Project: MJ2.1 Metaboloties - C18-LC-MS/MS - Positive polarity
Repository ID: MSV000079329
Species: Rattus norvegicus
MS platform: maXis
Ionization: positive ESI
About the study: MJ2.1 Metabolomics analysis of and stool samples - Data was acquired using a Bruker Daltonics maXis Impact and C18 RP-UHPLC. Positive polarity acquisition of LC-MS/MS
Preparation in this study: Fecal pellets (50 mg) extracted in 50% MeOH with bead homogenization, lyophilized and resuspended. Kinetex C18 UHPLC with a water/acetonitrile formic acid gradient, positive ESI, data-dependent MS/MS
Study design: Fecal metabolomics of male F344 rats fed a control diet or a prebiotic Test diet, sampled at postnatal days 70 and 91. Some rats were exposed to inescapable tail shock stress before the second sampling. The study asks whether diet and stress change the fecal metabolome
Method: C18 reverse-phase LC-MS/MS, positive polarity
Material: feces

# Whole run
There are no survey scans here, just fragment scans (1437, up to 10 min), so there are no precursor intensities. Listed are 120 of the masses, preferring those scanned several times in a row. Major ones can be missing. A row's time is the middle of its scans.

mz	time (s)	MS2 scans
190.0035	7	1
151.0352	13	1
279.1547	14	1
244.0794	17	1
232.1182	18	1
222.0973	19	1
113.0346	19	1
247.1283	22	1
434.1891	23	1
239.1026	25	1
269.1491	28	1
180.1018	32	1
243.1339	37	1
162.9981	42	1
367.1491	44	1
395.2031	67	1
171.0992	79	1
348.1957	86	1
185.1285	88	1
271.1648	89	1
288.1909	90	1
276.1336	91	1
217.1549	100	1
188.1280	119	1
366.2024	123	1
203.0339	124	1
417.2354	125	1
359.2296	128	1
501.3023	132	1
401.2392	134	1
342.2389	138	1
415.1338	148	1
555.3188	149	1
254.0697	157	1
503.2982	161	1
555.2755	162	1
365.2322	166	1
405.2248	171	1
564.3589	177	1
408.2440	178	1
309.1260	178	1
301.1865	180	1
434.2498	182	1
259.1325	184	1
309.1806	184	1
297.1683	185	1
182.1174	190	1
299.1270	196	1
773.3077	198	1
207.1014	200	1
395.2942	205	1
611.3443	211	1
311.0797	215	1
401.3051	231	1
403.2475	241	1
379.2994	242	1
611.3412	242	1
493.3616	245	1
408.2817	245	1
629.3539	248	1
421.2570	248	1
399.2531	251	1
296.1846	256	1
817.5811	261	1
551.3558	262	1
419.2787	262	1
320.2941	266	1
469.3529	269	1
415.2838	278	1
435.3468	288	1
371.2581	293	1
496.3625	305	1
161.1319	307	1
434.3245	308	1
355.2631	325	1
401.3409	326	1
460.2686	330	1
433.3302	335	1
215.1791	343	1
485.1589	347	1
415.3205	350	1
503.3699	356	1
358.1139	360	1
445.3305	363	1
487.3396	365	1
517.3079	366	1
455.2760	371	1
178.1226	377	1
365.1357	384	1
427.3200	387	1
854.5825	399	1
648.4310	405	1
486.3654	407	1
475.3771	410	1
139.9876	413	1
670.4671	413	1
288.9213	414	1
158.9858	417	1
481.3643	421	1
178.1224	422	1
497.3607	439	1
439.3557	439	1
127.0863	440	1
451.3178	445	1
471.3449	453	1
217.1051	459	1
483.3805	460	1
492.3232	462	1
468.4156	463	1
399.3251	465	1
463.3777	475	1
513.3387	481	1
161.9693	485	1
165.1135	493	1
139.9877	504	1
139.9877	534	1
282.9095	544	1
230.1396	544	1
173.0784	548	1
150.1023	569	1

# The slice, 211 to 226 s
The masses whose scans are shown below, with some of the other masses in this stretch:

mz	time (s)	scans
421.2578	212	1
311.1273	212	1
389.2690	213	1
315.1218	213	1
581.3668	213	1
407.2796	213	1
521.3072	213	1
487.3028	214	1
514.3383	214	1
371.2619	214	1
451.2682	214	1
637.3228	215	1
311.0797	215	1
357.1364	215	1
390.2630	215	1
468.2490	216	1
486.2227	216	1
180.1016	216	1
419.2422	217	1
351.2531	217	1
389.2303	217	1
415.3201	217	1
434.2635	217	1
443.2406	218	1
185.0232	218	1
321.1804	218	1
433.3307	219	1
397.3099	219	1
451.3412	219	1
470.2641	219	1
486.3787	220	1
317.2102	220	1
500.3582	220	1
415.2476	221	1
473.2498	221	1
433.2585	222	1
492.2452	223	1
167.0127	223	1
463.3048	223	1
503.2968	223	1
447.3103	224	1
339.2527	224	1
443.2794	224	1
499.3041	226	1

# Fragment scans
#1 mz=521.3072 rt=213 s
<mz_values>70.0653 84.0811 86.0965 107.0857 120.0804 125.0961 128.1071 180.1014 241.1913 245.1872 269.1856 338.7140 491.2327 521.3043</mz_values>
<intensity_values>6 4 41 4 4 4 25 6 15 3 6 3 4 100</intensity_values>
Small ions: 128.1071 C7H14NO+, 125.0961 C8H13O+, 120.0804 C8H10N+, 107.0857 C8H11+, 86.0965 C5H12N+, 84.0811 C5H10N+, 70.0653 C4H8N+. Formula candidates: C24H45N2O10+, score 0.15; C25H49N2O5S2+, score 0.08. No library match.

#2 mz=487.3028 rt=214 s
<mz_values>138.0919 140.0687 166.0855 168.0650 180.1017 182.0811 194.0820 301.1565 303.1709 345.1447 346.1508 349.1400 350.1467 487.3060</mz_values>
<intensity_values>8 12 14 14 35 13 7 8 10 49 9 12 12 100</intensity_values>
Small ions: 138.0919 C8H12NO+. Formula: undetermined. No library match.

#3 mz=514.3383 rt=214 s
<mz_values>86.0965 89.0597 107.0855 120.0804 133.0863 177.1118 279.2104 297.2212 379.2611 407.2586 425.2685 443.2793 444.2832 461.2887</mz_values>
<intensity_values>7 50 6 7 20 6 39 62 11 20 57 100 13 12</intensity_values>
Ion C27H48NO8+, likely [M+NH4]+ of C27H44O8; structure open. Estimated probability 0.72.
Peaks:
107.0855: C8H11+
279.2104: C21H27+
425.2685: C27H37O4+
443.2793: C27H39O5+
461.2887: C27H41O6+ (loss of 2 H2O + NH3)

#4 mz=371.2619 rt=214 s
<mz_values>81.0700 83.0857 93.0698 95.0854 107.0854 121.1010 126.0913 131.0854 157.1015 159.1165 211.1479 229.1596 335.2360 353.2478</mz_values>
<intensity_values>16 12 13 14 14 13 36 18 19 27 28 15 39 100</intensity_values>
Small ions: 159.1165 C12H15+, 157.1015 C12H13+, 131.0854 C10H11+, 126.0913 C7H12NO+, 121.1010 C9H13+, 107.0854 C8H11+, 95.0854 C7H11+, 93.0698 C7H9+, 83.0857 C6H11+, 81.0700 C6H9+. Formula: undetermined. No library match.

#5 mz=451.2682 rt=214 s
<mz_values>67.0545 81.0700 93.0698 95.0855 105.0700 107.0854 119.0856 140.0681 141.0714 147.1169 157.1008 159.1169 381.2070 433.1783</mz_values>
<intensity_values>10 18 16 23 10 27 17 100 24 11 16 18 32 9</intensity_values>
Ion formula probably C25H39O7+. Estimated probability 0.57.
Peaks:
67.0545: C5H7+
81.0700: C6H9+
93.0698: C7H9+
95.0855: C7H11+
105.0700: C8H9+
107.0854: C8H11+
119.0856: C9H11+
147.1169: C11H15+
157.1008: C12H13+
159.1169: C12H15+
381.2070: C24H29O4+

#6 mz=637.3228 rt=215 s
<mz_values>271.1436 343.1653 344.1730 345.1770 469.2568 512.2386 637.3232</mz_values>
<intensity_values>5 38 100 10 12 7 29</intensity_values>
Ion formula probably C34H45N4O8+. This ion alone may not settle the call. Estimated probability 0.78.
Peaks:
271.1436: C16H19N2O2+
343.1653: C19H23N2O4+
344.1730: C19H24N2O4+•
512.2386: C27H34N3O7+ (loss of C7H11NO)
637.3232: C34H45N4O8+ precursor

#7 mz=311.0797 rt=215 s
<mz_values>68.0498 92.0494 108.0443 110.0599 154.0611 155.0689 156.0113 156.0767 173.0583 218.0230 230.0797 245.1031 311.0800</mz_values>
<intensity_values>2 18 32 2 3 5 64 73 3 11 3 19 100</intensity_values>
Neutral formula C12H14N4O4S ([M+H]+); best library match Sulfadimethoxine, SMILES COc1cc(NS(=O)(=O)c2ccc(N)cc2)nc(OC)n1. The isomer Sulfadoxine (COc1ncnc(NS(=O)(=O)c2ccc(N)cc2)c1OC) fits about as well.
Peaks:
92.0494: C6H6N+
108.0443: C6H6NO+
110.0599: C6H8NO+
154.0611: C6H8N3O2+ (loss of C6H7NO2S)
156.0113: C6H6NO2S+ (loss of C6H9N3O2)
156.0767: C6H10N3O2+ (loss of C6H5NO2S)
218.0230: C6H8N3O4S+ (loss of C6H7N)
245.1031: C12H13N4O2+ (loss of H2O2S)
311.0800: C12H15N4O4S+ precursor

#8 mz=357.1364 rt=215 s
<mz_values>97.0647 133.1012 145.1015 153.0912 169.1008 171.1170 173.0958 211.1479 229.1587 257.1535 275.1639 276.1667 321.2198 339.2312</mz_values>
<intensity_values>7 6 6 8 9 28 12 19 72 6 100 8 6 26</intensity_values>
Formula candidates: C17H25O6S+, score 0.64. Top candidate: [M+H]+ of C17H24O6S. If C17H25O6S+: assigned product ions: 275.1639 C17H23O3+, 257.1535 C17H21O2+, 229.1587 C16H21O+, 211.1479 C16H19+, 173.0958 C12H13O+, 171.1170 C13H15+, 169.1008 C13H13+, 153.0912 C9H13O2+, 145.1015 C11H13+, 133.1012 C10H13+, 97.0647 C6H9O+. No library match.

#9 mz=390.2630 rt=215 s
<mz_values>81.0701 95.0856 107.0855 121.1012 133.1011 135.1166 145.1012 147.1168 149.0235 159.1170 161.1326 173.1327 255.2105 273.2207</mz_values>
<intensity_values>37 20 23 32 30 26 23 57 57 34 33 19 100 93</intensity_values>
The ion is C23H36NO4+. Estimated probability 0.99.
Peaks:
81.0701: C6H9+
95.0856: C7H11+
107.0855: C8H11+
121.1012: C9H13+
133.1011: C10H13+
135.1166: C10H15+
145.1012: C11H13+
147.1168: C11H15+
149.0235: C8H5O3+
159.1170: C12H15+
161.1326: C12H17+
173.1327: C13H17+
255.2105: C19H27+ (loss of C4H9NO4)
273.2207: C19H29O+ (loss of C4H7NO3)

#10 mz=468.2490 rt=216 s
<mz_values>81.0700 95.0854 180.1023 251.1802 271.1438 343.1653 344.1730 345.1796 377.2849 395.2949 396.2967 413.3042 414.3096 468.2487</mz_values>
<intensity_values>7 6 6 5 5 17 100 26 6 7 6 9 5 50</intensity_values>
Ion formula probably C26H34N3O5+. May be an in-source fragment. Estimated probability 0.77.
Peaks:
81.0700: C6H9+
95.0854: C7H11+
180.1023: C10H14NO2+
251.1802: C19H23+
271.1438: C16H19N2O2+ (loss of C10H15NO3)
343.1653: C19H23N2O4+ (loss of C7H11NO)
344.1730: C19H24N2O4+•
345.1796: C19H25N2O4+ (loss of C7H9NO)
468.2487: C26H34N3O5+ precursor

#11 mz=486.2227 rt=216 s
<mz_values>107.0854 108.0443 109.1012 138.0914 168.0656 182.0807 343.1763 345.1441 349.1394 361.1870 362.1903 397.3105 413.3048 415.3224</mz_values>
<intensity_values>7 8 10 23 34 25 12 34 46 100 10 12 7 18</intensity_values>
Small ions: 168.0656 C8H10NO3+, 138.0914 C8H12NO+, 109.1012 C8H13+, 108.0443 C6H6NO+, 107.0854 C8H11+. Formula candidates: C25H32N3O7+, score 0.27. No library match.

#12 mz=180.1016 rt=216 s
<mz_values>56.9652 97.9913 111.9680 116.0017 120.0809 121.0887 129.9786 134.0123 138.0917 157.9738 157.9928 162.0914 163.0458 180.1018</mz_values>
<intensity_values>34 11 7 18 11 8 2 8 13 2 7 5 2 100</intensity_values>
The ion is C10H14NO2+.

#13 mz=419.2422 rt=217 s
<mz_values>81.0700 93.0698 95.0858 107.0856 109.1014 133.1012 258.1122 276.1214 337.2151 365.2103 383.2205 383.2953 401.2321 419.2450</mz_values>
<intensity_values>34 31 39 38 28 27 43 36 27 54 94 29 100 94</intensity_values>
Formula only (level 4): ion C24H35O6+; adduct uncertain.
Peaks:
81.0700: C6H9+
93.0698: C7H9+
95.0858: C7H11+
107.0856: C8H11+
109.1014: C8H13+
133.1012: C10H13+
337.2151: C23H29O2+
365.2103: C24H29O3+ (loss of 3 H2O)
383.2205: C24H31O4+ (loss of 2 H2O)
401.2321: C24H33O5+ (loss of H2O)
419.2450: C24H35O6+ precursor

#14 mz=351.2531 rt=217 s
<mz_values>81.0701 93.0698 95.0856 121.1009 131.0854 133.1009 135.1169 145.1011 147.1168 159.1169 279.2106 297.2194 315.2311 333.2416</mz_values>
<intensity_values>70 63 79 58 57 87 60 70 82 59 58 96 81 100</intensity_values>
Ion C21H35O4+, likely [M+H]+ of C21H34O4; structure open. Estimated probability 0.92.
Chance of each structure for C21H34O4 [M+H]+:
3alpha,20alpha,21-Trihydroxy-5beta-pregnane-11-one, CC12CC(=O)C3C(CCC4CC(O)CCC43C)C1CCC2C(O)CO: 30%
Pregnanetriolone, CC(O)C1(O)CCC2C3CCC4CC(O)CCC4(C)C3C(=O)CC21C: 7%
not listed: 63%
Peaks:
81.0701: C6H9+
93.0698: C7H9+
95.0856: C7H11+
121.1009: C9H13+
131.0854: C10H11+
133.1009: C10H13+
135.1169: C10H15+
145.1011: C11H13+
147.1168: C11H15+
159.1169: C12H15+ (loss of C9H20O4)
279.2106: C21H27+
315.2311: C21H31O2+ (loss of 2 H2O)
333.2416: C21H33O3+ (loss of H2O)

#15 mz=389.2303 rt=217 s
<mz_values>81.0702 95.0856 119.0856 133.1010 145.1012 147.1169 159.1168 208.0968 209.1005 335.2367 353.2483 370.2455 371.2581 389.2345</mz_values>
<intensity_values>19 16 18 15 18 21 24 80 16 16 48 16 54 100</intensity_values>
Small ions: 159.1168 C12H15+, 147.1169 C11H15+, 145.1012 C11H13+, 133.1010 C10H13+, 119.0856 C9H11+, 95.0856 C7H11+, 81.0702 C6H9+. Formula: undetermined. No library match.

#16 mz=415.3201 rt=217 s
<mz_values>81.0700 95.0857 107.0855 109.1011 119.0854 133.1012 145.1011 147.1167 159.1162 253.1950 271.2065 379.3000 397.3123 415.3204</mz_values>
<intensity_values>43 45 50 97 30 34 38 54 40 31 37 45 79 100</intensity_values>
The ion is C27H43O3+. Estimated probability 1.00.
Peaks:
81.0700: C6H9+
95.0857: C7H11+
107.0855: C8H11+
109.1011: C8H13+
119.0854: C9H11+
133.1012: C10H13+
145.1011: C11H13+
147.1167: C11H15+
159.1162: C12H15+
253.1950: C19H25+ (loss of C8H18O3)
271.2065: C19H27O+ (loss of C8H16O2)
379.3000: C27H39O+ (loss of 2 H2O)
415.3204: C27H43O3+ precursor

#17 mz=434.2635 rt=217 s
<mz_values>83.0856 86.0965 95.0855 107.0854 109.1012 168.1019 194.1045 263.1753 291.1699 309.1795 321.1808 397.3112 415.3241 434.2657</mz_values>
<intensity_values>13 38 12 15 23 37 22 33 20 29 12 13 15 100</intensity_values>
The ion is C23H36N3O5+. Estimated probability 0.93.
Peaks:
83.0856: C6H11+
86.0965: C5H12N+
95.0855: C7H11+
107.0854: C8H11+
109.1012: C8H13+
168.1019: C9H14NO2+
194.1045: C10H14N2O2+•
263.1753: C15H23N2O2+ (loss of C8H13NO3)
291.1699: C16H23N2O3+ (loss of C7H13NO2)
309.1795: C16H25N2O4+ (loss of C7H11NO)
321.1808: C17H25N2O4+ (loss of C6H11NO)
434.2657: C23H36N3O5+ precursor

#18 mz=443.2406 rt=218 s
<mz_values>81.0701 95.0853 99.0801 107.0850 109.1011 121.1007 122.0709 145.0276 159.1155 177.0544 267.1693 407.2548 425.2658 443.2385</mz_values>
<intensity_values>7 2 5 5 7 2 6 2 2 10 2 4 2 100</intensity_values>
Small ions: 122.0709 C6H8N3+, 121.1007 C9H13+, 109.1011 C8H13+, 107.0850 C8H11+, 95.0853 C7H11+, 81.0701 C6H9+. Formula: undetermined. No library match.

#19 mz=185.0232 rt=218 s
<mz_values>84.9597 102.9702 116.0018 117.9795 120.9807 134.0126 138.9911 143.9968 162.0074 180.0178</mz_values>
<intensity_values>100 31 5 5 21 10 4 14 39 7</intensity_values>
Probably not a sample metabolite as such: calcium adduct ion, CaC5H9N2O3+. Estimated probability 0.93.

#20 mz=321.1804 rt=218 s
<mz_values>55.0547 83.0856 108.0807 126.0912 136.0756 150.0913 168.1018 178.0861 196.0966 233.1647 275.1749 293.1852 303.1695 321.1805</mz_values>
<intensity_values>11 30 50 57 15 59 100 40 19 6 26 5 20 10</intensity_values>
The ion is C17H25N2O4+. Estimated probability 1.00.
Peaks:
55.0547: C4H7+
83.0856: C6H11+
108.0807: C7H10N+
126.0912: C7H12NO+ (loss of C10H13NO3)
136.0756: C8H10NO+ (loss of C9H15NO3)
150.0913: C9H12NO+ (loss of C8H13NO3)
168.1018: C9H14NO2+ (loss of C8H11NO2)
178.0861: C10H12NO2+ (loss of C7H13NO2)
196.0966: C10H14NO3+ (loss of C7H11NO)
233.1647: C14H21N2O+ (loss of C3H4O3)
275.1749: C16H23N2O2+ (loss of CH2O2)
293.1852: C16H25N2O3+ (loss of CO)
303.1695: C17H23N2O3+ (loss of H2O)
321.1805: C17H25N2O4+ precursor

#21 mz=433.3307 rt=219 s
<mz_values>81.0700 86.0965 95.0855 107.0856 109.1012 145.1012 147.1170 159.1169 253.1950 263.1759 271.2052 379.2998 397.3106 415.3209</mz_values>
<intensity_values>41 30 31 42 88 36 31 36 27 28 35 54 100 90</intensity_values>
Losses from the precursor: H2O to 415.3209, 2 H2O to 397.3106, 3 H2O to 379.2998. Small ions: 159.1169 C12H15+, 147.1170 C11H15+, 145.1012 C11H13+, 109.1012 C8H13+, 107.0856 C8H11+, 95.0855 C7H11+, 86.0965 C5H12N+, 81.0700 C6H9+. Formula: undetermined. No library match.

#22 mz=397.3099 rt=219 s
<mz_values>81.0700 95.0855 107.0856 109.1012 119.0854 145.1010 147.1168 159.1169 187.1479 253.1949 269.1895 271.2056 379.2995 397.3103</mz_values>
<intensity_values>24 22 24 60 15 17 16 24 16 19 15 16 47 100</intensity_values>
The ion is C27H41O2+. Estimated probability 1.00.
Peaks:
81.0700: C6H9+
95.0855: C7H11+
107.0856: C8H11+
109.1012: C8H13+
119.0854: C9H11+
145.1010: C11H13+
147.1168: C11H15+
159.1169: C12H15+
187.1479: C14H19+
253.1949: C19H25+ (loss of C8H16O2)
269.1895: C19H25O+ (loss of C8H16O)
271.2056: C19H27O+ (loss of C8H14O)
379.2995: C27H39O+ (loss of H2O)
397.3103: C27H41O2+ precursor

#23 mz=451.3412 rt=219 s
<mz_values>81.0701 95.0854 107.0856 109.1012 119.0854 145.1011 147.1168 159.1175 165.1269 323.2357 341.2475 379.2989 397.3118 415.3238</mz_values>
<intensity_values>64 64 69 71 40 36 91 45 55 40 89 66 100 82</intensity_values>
The ion is C27H47O5+. Estimated probability 1.00.
Peaks:
81.0701: C6H9+
95.0854: C7H11+
107.0856: C8H11+
109.1012: C8H13+
119.0854: C9H11+
145.1011: C11H13+
147.1168: C11H15+
159.1175: C12H15+
165.1269: C11H17O+
379.2989: C27H39O+
397.3118: C27H41O2+ (loss of 3 H2O)

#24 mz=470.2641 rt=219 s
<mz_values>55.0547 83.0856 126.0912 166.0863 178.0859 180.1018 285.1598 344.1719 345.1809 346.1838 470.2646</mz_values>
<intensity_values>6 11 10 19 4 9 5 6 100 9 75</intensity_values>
The ion is C26H36N3O5+. May be an in-source fragment. Estimated probability 0.91.
Peaks:
55.0547: C4H7+
83.0856: C6H11+
126.0912: C7H12NO+
166.0863: C9H12NO2+
178.0859: C10H12NO2+
180.1018: C10H14NO2+
285.1598: C17H21N2O2+ (loss of C9H15NO3)
345.1809: C19H25N2O4+ (loss of C7H11NO)
470.2646: C26H36N3O5+ precursor

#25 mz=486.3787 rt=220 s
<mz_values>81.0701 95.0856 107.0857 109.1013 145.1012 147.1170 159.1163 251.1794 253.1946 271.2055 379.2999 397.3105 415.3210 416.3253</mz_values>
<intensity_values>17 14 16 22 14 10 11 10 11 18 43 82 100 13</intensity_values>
Ion C27H52NO6+, likely [M+NH4]+ of C27H48O6; structure open. Estimated probability 0.95.
Peaks:
81.0701: C6H9+
95.0856: C7H11+
107.0857: C8H11+
109.1013: C8H13+
145.1012: C11H13+
147.1170: C11H15+
159.1163: C12H15+
251.1794: C19H23+
253.1946: C19H25+
397.3105: C27H41O2+
415.3210: C27H43O3+

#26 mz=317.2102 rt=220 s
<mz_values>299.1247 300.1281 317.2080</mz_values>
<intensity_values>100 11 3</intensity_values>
Ion formula probably C20H29O3+. Much of the strong signal is not assigned to this ion.

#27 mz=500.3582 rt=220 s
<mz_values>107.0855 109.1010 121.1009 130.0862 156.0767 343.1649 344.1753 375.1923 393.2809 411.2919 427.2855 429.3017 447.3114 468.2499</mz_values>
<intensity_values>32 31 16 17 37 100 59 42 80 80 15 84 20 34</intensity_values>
Ion C27H50NO7+, likely [M+NH4]+ of C27H46O7; structure open.

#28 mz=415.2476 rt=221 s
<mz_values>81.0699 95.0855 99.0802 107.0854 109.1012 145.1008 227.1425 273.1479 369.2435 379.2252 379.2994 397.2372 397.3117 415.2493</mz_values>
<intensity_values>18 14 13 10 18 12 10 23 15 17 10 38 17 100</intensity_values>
The ion is C25H35O5+. Estimated probability 0.98.
Peaks:
81.0699: C6H9+
95.0855: C7H11+
99.0802: C6H11O+
107.0854: C8H11+
109.1012: C8H13+
145.1008: C11H13+
227.1425: C16H19O+ (loss of C9H16O4)
273.1479: C17H21O3+ (loss of C8H14O2)
369.2435: C24H33O3+ (loss of CH2O2)
379.2252: C25H31O3+ (loss of 2 H2O)
397.2372: C25H33O4+ (loss of H2O)
415.2493: C25H35O5+ precursor

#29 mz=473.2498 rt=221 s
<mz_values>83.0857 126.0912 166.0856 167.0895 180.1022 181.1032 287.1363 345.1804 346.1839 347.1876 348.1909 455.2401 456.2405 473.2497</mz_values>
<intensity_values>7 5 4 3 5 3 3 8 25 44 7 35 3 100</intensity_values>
Ion C25H38NaO7+, likely [M+Na]+ of C25H38O7; structure open.

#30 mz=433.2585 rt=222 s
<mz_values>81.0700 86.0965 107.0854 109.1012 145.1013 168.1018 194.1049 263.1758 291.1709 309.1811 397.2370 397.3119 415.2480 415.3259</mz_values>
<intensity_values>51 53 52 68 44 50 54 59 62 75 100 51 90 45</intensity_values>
Losses from the precursor: H2O to 415.2480, 2 H2O to 397.2370. Small ions: 145.1013 C11H13+, 109.1012 C8H13+, 107.0854 C8H11+, 86.0965 C5H12N+, 81.0700 C6H9+. Formula: undetermined. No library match.

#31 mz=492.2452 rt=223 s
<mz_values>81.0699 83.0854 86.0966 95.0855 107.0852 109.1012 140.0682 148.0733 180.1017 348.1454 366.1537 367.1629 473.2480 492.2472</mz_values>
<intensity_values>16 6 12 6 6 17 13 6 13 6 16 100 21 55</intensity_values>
Small ions: 109.1012 C8H13+, 107.0852 C8H11+, 95.0855 C7H11+, 86.0966 C5H12N+, 83.0854 C6H11+, 81.0699 C6H9+. Formula: undetermined. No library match.

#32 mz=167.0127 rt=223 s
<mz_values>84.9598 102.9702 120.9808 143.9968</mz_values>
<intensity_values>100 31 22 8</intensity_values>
Likely inorganic or metal-containing ion. Estimated probability 0.80.

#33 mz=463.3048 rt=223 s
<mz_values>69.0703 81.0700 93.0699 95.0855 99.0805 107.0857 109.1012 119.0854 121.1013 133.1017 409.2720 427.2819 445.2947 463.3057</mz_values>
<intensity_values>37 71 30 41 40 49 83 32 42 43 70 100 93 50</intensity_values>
The ion is C27H43O6+. Estimated probability 1.00.
Peaks:
69.0703: C5H9+
81.0700: C6H9+
93.0699: C7H9+
95.0855: C7H11+
99.0805: C6H11O+
107.0857: C8H11+
109.1012: C8H13+
119.0854: C9H11+
121.1013: C9H13+
133.1017: C10H13+
409.2720: C27H37O3+ (loss of 3 H2O)
445.2947: C27H41O5+ (loss of H2O)
463.3057: C27H43O6+ precursor

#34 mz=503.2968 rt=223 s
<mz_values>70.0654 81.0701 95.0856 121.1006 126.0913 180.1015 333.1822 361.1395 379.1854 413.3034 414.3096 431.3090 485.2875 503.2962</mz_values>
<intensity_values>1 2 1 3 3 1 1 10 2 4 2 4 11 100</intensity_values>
Losses from the precursor: H2O to 485.2875. Small ions: 126.0913 C7H12NO+, 121.1006 C9H13+, 95.0856 C7H11+, 81.0701 C6H9+, 70.0654 C4H8N+. Formula: undetermined. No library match.

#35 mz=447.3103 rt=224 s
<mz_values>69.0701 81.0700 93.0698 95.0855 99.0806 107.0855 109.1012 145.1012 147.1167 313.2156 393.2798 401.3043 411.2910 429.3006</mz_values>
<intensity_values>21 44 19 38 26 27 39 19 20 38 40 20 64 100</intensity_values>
Appears at about the same time as scan 27, and the two masses fit one molecule, C27H46O7, as [M+NH4]+ there and [M+H-2H2O]+ here. That would make the ion C27H43O5+.
Peaks:
69.0701: C5H9+
81.0700: C6H9+
93.0698: C7H9+
95.0855: C7H11+
99.0806: C6H11O+
107.0855: C8H11+
109.1012: C8H13+
145.1012: C11H13+
147.1167: C11H15+
313.2156: C21H29O2+ (loss of C6H14O3)
393.2798: C27H37O2+ (loss of 3 H2O)
401.3043: C26H41O3+ (loss of CH2O2)
411.2910: C27H39O3+ (loss of 2 H2O)
429.3006: C27H41O4+ (loss of H2O)

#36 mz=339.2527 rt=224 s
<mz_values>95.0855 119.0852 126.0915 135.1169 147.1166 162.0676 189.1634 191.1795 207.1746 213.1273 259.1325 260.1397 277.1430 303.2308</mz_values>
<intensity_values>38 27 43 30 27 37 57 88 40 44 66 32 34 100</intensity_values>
Ion C20H35O4+, likely [M+H]+ of C20H34O4; structure open. Estimated probability 0.91.
Peaks:
95.0855: C7H11+
119.0852: C9H11+
135.1169: C10H15+
147.1166: C11H15+ (loss of C9H20O4)
162.0676: C10H10O2+•
189.1634: C14H21+ (loss of C6H14O4)
191.1795: C14H23+ (loss of C6H12O4)
207.1746: C14H23O+ (loss of C6H12O3)
303.2308: C20H31O2+ (loss of 2 H2O)

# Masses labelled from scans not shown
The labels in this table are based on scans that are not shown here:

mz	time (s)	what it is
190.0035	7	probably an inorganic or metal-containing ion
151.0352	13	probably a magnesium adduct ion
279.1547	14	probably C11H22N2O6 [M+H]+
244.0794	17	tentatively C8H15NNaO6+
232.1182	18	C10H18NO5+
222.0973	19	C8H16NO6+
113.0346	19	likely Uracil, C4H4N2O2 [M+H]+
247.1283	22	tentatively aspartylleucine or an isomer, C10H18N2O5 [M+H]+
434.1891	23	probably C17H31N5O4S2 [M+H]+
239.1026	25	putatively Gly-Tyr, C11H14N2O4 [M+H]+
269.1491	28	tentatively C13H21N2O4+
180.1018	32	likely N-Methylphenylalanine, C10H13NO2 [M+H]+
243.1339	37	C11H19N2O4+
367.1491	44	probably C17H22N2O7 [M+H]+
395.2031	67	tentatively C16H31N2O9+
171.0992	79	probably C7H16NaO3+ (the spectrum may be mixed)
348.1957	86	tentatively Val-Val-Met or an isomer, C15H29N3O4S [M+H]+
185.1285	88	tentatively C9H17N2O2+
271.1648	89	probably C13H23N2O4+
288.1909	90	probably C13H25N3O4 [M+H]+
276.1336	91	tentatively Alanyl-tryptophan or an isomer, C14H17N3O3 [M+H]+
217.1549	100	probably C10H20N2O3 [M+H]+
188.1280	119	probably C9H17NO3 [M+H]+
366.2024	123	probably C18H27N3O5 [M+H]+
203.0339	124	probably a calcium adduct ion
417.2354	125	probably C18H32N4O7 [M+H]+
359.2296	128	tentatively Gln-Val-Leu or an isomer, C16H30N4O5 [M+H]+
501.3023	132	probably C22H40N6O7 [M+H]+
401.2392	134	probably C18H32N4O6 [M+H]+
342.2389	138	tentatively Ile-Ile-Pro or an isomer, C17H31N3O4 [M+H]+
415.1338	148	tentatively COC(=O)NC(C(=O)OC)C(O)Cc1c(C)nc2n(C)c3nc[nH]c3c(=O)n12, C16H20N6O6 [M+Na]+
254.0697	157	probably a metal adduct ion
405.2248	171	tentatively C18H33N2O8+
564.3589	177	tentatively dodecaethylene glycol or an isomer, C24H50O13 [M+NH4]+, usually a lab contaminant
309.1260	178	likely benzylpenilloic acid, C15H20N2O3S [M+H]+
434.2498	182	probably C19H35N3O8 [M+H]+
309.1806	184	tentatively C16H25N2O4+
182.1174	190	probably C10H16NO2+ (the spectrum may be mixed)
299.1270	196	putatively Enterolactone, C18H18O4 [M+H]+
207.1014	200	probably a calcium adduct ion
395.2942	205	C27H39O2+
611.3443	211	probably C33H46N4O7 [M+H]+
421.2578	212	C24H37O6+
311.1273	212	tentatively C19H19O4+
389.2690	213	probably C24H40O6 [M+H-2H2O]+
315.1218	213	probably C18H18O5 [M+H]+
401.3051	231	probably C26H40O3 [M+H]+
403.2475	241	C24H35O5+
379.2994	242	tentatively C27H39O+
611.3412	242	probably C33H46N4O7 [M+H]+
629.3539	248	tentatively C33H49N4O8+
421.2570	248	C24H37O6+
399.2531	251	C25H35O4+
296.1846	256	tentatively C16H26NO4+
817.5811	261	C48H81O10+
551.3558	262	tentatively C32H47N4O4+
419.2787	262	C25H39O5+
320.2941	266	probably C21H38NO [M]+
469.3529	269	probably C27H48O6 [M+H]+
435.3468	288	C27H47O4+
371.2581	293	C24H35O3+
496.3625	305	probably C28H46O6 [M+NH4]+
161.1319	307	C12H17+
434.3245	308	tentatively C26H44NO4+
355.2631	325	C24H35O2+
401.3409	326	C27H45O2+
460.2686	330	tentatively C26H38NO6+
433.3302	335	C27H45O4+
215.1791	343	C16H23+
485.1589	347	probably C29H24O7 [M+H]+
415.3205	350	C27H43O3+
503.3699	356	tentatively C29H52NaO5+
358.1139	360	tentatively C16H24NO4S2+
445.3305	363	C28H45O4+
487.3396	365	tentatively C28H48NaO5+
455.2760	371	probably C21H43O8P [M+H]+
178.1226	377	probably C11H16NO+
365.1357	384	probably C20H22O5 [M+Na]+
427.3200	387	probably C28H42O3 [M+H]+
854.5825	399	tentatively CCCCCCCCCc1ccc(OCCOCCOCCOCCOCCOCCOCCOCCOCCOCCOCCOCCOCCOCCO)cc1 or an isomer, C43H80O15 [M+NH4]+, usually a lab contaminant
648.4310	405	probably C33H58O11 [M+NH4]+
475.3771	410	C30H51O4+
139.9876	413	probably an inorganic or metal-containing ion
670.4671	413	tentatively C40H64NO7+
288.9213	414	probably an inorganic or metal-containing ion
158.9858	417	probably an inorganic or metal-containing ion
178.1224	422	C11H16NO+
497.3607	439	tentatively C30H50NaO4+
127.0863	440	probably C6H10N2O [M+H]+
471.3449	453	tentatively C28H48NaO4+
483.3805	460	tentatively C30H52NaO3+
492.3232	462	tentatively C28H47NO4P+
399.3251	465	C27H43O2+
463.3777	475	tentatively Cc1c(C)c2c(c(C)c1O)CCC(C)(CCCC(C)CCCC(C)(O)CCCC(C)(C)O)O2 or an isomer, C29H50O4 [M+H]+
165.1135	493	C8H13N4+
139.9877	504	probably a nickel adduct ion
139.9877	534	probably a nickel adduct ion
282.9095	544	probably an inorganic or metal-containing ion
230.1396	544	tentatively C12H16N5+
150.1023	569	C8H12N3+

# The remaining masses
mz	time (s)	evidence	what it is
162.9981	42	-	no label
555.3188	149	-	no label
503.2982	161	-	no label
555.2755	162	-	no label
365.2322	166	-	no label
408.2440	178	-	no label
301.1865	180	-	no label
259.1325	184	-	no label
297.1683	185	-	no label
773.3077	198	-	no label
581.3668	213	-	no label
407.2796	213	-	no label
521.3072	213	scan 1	no label
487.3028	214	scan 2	no label
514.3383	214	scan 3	probably C27H44O8 [M+NH4]+
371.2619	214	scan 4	no label
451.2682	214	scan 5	tentatively C25H39O7+
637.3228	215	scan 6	tentatively C34H45N4O8+
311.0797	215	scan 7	putatively Sulfadimethoxine or an isomer, C12H14N4O4S [M+H]+, often an added standard
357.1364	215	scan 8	no label
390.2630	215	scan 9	C23H36NO4+
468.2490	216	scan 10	tentatively C26H34N3O5+
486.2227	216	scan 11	no label
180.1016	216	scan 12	probably C10H14NO2+
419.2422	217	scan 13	C24H35O6+
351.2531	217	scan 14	probably C21H34O4 [M+H]+
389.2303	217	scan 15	no label
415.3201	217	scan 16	C27H43O3+
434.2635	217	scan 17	C23H36N3O5+
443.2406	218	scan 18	no label
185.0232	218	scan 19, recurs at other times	probably a calcium adduct ion (perhaps background, or a peak's tail)
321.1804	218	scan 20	C17H25N2O4+
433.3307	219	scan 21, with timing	probably [M+H-2H2O]+ of the molecule that gives 486.3787 (C27H48O6)
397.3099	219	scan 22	C27H41O2+
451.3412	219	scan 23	C27H47O5+
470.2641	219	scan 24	probably C26H36N3O5+
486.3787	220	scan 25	probably C27H48O6 [M+NH4]+
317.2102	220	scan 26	tentatively C20H29O3+ (the spectrum may be mixed)
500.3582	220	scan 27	probably C27H46O7 [M+NH4]+
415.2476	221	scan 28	C25H35O5+
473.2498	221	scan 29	probably C25H38O7 [M+Na]+
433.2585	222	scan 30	no label
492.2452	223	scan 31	no label
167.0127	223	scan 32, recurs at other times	probably an inorganic or metal-containing ion (perhaps background, or a peak's tail)
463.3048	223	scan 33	C27H43O6+
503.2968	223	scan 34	no label
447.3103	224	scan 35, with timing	probably [M+H-2H2O]+ of the molecule that gives 500.3582 (C27H46O7)
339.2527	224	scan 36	probably C20H34O4 [M+H]+
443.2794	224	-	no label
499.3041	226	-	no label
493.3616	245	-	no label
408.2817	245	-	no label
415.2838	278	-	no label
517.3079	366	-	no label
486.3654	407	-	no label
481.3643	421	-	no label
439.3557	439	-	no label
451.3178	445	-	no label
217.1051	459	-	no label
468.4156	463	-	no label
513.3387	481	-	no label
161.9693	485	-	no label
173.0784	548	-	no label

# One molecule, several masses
- At 220 s, 2 masses probably come from one molecule, C27H48O6: 486.3787 [M+NH4]+ and 433.3307 [M+H-2H2O]+.
- At 220 s, 2 masses probably come from one molecule, C27H46O7: 500.3582 [M+NH4]+ and 447.3103 [M+H-2H2O]+.